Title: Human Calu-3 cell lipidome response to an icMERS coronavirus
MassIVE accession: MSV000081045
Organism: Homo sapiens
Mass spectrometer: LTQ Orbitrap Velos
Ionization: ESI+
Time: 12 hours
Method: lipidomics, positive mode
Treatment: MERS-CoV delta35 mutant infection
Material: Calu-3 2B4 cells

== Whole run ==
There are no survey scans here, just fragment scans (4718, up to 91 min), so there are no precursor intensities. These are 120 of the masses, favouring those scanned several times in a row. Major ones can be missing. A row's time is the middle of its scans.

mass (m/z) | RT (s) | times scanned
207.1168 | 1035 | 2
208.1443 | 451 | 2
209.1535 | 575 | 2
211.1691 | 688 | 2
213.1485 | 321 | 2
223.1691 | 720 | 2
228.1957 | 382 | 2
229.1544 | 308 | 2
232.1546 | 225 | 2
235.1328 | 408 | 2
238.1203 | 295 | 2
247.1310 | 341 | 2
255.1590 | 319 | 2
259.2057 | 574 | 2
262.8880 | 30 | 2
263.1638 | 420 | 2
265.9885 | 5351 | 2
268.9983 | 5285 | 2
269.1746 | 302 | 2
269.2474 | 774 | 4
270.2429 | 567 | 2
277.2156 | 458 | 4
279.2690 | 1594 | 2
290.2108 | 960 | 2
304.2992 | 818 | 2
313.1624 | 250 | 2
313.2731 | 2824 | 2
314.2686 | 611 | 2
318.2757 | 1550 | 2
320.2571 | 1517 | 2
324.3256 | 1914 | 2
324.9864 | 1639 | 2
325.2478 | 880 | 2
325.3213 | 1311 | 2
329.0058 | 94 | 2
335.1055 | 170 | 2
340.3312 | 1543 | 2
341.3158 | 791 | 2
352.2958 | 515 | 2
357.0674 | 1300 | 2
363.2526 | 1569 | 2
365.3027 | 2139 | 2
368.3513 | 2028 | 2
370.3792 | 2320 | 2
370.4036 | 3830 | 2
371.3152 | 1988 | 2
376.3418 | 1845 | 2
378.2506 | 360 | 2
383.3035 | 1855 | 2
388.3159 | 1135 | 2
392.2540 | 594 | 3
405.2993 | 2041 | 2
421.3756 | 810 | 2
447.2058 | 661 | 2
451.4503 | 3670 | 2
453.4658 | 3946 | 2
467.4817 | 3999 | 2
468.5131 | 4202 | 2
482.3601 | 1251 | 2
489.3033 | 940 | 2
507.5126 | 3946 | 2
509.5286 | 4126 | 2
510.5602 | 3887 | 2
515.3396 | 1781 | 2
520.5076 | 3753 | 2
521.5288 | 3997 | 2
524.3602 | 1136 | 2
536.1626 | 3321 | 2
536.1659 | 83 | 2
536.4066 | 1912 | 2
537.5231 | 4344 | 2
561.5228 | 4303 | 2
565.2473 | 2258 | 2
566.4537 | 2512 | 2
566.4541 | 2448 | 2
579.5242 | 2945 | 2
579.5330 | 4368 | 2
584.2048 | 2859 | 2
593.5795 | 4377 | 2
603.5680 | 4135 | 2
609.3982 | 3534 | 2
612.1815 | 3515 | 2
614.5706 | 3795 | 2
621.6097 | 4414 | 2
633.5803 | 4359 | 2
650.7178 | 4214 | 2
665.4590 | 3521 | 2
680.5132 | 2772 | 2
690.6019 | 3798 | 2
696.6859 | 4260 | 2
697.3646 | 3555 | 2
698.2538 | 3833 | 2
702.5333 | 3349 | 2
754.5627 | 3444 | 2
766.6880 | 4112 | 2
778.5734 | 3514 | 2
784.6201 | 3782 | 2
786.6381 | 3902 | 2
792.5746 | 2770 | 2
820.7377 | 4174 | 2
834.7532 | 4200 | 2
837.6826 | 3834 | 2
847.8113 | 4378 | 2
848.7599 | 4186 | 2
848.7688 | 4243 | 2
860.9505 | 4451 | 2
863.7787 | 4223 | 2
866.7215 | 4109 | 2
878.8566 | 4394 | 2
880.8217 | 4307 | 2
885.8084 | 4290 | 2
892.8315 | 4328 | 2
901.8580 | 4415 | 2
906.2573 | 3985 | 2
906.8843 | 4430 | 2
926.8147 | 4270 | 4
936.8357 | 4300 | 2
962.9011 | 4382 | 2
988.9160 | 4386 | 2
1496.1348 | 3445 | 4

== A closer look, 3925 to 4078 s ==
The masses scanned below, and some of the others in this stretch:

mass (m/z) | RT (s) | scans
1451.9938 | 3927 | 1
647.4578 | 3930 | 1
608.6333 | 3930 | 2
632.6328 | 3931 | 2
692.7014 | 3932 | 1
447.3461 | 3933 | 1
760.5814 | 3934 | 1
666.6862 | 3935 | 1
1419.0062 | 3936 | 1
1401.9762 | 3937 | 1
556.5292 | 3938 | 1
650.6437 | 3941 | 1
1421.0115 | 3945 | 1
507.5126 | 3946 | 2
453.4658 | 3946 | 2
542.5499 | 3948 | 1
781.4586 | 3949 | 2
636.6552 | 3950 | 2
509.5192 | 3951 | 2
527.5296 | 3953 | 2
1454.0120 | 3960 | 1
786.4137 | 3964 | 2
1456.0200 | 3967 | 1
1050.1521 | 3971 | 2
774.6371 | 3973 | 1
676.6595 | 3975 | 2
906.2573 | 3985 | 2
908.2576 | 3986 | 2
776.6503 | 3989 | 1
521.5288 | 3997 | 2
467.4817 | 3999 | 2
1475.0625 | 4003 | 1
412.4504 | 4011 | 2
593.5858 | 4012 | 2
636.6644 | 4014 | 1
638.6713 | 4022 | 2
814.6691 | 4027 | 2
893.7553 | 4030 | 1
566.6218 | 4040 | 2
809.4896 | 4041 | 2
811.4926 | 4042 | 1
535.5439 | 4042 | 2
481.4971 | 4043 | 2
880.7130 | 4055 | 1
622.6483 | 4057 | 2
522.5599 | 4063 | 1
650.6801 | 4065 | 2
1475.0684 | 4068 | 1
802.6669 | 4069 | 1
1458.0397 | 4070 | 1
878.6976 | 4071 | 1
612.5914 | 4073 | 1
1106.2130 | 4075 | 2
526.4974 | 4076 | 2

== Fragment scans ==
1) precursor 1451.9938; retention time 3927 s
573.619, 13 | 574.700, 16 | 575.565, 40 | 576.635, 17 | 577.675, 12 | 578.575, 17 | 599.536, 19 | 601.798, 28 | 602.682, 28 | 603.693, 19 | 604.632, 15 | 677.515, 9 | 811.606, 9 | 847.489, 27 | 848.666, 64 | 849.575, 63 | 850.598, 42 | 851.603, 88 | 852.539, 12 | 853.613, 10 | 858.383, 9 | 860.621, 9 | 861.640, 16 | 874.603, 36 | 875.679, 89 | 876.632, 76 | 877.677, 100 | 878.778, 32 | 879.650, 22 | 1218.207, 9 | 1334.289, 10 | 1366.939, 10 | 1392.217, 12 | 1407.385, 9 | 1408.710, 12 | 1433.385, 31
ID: Ion formula probably C81H145O17P2+. This ion alone may not settle the call. Some main peaks are unassigned, so the spectrum may be mixed.

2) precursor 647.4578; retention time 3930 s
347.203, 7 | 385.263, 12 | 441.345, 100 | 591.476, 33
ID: Composition C42H64O3P+; not identified further. This scan alone may not settle the call.

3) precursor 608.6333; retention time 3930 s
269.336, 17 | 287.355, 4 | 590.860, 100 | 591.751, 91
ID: Composition C40H82NO2+; not identified further. This scan alone may not settle the call. Some main peaks are unassigned, so the spectrum may be mixed.

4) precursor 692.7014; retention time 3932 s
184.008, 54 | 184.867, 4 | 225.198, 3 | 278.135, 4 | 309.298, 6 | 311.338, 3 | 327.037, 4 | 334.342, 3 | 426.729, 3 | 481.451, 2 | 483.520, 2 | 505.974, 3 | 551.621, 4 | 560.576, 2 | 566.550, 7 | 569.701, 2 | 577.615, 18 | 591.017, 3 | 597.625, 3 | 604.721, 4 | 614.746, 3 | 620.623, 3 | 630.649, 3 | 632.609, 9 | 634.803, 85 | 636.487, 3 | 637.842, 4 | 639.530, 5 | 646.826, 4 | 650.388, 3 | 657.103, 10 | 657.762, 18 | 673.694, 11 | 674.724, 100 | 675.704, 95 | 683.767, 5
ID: Likely inorganic or metal-containing ion.

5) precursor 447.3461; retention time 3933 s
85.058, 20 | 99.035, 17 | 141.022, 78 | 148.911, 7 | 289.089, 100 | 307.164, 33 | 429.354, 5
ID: Ion formula probably C28H47O4+. This scan alone may not settle the call. Some main peaks are unassigned, so the spectrum may be mixed.

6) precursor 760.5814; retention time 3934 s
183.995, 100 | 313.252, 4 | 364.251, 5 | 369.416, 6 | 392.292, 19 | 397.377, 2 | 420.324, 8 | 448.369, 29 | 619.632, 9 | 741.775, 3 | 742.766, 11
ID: Ion formula probably C42H83NO8P+. This scan alone may not settle the call.

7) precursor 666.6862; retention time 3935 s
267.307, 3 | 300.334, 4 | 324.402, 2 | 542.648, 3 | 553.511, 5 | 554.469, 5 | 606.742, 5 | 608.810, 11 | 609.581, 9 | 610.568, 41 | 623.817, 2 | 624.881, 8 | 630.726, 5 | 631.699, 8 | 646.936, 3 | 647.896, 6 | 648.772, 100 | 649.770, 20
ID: Likely inorganic or metal-containing ion.

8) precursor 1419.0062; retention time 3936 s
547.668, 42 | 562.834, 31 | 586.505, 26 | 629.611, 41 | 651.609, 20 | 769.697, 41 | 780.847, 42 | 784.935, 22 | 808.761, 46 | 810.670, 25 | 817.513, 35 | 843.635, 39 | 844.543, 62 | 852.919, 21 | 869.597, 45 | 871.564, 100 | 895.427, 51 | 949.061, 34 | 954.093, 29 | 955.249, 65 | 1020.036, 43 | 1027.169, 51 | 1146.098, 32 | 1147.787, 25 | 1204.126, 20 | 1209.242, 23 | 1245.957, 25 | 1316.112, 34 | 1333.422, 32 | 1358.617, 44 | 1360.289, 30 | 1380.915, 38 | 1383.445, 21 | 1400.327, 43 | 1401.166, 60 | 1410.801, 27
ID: Ion formula probably C77H146NO17P2+. This scan alone may not settle the call. Some main peaks are unassigned, so the spectrum may be mixed.

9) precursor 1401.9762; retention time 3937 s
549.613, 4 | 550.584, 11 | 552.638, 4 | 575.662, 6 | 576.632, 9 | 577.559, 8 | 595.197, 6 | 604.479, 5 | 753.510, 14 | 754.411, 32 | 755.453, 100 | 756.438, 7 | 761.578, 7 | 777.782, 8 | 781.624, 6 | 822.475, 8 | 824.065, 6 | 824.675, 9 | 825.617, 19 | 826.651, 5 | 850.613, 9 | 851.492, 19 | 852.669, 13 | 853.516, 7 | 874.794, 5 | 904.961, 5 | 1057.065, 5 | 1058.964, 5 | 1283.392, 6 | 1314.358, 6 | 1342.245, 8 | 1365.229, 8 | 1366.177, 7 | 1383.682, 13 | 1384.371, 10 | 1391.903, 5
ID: Ion formula probably C77H143O17P2+. This ion alone may not settle the call. Some main peaks are unassigned, so the spectrum may be mixed.

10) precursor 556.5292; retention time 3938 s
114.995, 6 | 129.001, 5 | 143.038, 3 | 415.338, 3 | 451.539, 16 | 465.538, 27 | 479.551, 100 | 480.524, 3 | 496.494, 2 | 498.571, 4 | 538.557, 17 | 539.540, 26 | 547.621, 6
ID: Ion formula probably C34H70NO4+. Some main peaks are unassigned, so the spectrum may be mixed.

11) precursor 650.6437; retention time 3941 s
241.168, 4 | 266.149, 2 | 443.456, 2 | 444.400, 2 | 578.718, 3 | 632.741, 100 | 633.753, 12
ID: Ion formula probably C42H84NO3+. This scan alone may not settle the call.

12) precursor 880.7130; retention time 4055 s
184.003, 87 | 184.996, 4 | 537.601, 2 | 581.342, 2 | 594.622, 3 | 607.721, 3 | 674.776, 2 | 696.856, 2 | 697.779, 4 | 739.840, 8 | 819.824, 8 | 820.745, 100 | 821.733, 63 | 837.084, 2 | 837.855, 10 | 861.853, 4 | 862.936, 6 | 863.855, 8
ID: Ion formula probably C50H100NNaO7P+. This ion alone may not settle the call. Some main peaks are unassigned, so the spectrum may be mixed.

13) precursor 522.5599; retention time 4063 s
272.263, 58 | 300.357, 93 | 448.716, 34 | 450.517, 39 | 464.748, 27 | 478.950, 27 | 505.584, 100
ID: Likely inorganic or metal-containing ion.

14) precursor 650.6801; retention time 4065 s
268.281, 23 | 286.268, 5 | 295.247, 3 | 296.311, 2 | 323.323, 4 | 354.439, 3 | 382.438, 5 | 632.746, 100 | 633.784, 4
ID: Composition C43H88NO2+; not identified further. This scan alone may not settle the call. Some main peaks are unassigned, so the spectrum may be mixed.

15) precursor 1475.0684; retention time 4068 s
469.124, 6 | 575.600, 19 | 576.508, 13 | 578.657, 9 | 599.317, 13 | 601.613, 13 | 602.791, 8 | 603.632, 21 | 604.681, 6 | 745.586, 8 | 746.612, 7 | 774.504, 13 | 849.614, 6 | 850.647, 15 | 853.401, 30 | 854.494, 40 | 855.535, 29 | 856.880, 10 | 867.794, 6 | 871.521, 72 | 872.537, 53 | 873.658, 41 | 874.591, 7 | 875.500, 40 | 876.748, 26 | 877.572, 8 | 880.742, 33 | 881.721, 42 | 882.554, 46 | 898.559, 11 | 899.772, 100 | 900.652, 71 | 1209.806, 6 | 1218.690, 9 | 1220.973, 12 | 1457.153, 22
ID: Ion formula probably C81H154NO17P2+. This scan alone may not settle the call. Some main peaks are unassigned, so the spectrum may be mixed.

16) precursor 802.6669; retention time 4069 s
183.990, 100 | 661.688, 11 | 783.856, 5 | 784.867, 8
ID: Ion formula probably C46H93NO7P+. This scan alone may not settle the call. Some main peaks are unassigned, so the spectrum may be mixed.

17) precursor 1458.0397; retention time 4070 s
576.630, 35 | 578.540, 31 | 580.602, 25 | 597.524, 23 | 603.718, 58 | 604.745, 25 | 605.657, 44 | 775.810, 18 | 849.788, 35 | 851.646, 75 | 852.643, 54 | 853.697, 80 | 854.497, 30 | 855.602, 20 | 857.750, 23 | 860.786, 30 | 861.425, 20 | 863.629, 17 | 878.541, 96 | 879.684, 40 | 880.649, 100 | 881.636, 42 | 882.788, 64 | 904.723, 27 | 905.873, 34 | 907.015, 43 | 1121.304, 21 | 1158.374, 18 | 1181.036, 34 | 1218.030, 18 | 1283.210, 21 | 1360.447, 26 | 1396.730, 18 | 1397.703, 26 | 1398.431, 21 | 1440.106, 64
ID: Ion formula probably C81H151O17P2+. This ion alone may not settle the call. Some main peaks are unassigned, so the spectrum may be mixed.

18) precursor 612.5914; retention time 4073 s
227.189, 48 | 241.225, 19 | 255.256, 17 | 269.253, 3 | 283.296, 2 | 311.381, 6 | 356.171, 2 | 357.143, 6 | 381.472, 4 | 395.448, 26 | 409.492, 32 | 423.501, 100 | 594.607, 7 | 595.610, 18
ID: Ion formula probably C38H78NO4+.

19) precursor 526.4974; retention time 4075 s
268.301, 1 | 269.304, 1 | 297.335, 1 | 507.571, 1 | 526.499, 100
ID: Likely inorganic or metal-containing ion. This scan alone may not settle the call.

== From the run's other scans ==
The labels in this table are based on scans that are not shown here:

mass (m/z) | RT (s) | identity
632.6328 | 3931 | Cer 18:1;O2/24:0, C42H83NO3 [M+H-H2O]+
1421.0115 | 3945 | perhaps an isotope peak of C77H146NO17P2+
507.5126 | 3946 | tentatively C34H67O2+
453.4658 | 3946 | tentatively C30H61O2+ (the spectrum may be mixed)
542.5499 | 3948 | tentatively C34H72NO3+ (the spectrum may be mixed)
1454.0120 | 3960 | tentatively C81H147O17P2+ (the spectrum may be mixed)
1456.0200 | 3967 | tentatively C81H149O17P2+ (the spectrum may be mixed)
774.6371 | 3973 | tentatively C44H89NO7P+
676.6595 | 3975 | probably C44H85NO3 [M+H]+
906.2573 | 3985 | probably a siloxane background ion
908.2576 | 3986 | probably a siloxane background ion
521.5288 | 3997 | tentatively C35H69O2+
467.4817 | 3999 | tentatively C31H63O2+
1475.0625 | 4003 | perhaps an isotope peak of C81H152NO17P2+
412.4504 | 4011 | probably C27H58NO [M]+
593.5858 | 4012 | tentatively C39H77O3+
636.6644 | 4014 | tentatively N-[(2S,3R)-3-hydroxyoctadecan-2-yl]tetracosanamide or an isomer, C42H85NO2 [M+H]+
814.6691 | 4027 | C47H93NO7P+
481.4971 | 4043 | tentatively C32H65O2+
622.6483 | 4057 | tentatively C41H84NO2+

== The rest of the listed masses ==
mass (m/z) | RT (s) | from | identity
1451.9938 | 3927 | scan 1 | tentatively C81H145O17P2+ (the spectrum may be mixed)
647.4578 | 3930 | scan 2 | probably C42H64O3P+
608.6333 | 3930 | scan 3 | probably C40H82NO2+ (the spectrum may be mixed)
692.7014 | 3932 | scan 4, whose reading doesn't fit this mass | unassigned
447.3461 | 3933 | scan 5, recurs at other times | tentatively C28H47O4+ (the spectrum may be mixed) (perhaps background, or a peak's tail)
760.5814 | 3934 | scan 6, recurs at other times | tentatively C42H83NO8P+ (perhaps background, or a peak's tail)
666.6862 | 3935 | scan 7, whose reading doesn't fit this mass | unassigned
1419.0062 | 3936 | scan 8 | tentatively C77H146NO17P2+ (the spectrum may be mixed)
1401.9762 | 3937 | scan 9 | tentatively C77H143O17P2+ (the spectrum may be mixed)
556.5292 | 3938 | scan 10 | tentatively C34H70NO4+ (the spectrum may be mixed)
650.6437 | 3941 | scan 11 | tentatively C42H84NO3+
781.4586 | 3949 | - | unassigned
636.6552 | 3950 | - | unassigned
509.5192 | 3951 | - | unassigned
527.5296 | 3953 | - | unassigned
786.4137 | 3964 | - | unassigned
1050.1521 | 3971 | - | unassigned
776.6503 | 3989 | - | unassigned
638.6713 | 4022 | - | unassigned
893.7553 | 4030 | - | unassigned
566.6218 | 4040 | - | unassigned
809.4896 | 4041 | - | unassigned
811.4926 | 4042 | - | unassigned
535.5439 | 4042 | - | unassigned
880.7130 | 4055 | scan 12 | tentatively C50H100NNaO7P+ (the spectrum may be mixed)
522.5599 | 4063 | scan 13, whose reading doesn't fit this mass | unassigned
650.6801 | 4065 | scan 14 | probably C43H88NO2+ (the spectrum may be mixed)
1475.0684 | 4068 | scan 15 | tentatively C81H154NO17P2+ (the spectrum may be mixed)
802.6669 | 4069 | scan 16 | tentatively C46H93NO7P+ (the spectrum may be mixed)
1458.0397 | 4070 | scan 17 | tentatively C81H151O17P2+ (the spectrum may be mixed)
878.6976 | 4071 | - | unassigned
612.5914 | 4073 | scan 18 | tentatively C38H78NO4+
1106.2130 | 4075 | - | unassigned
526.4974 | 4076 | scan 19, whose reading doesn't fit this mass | unassigned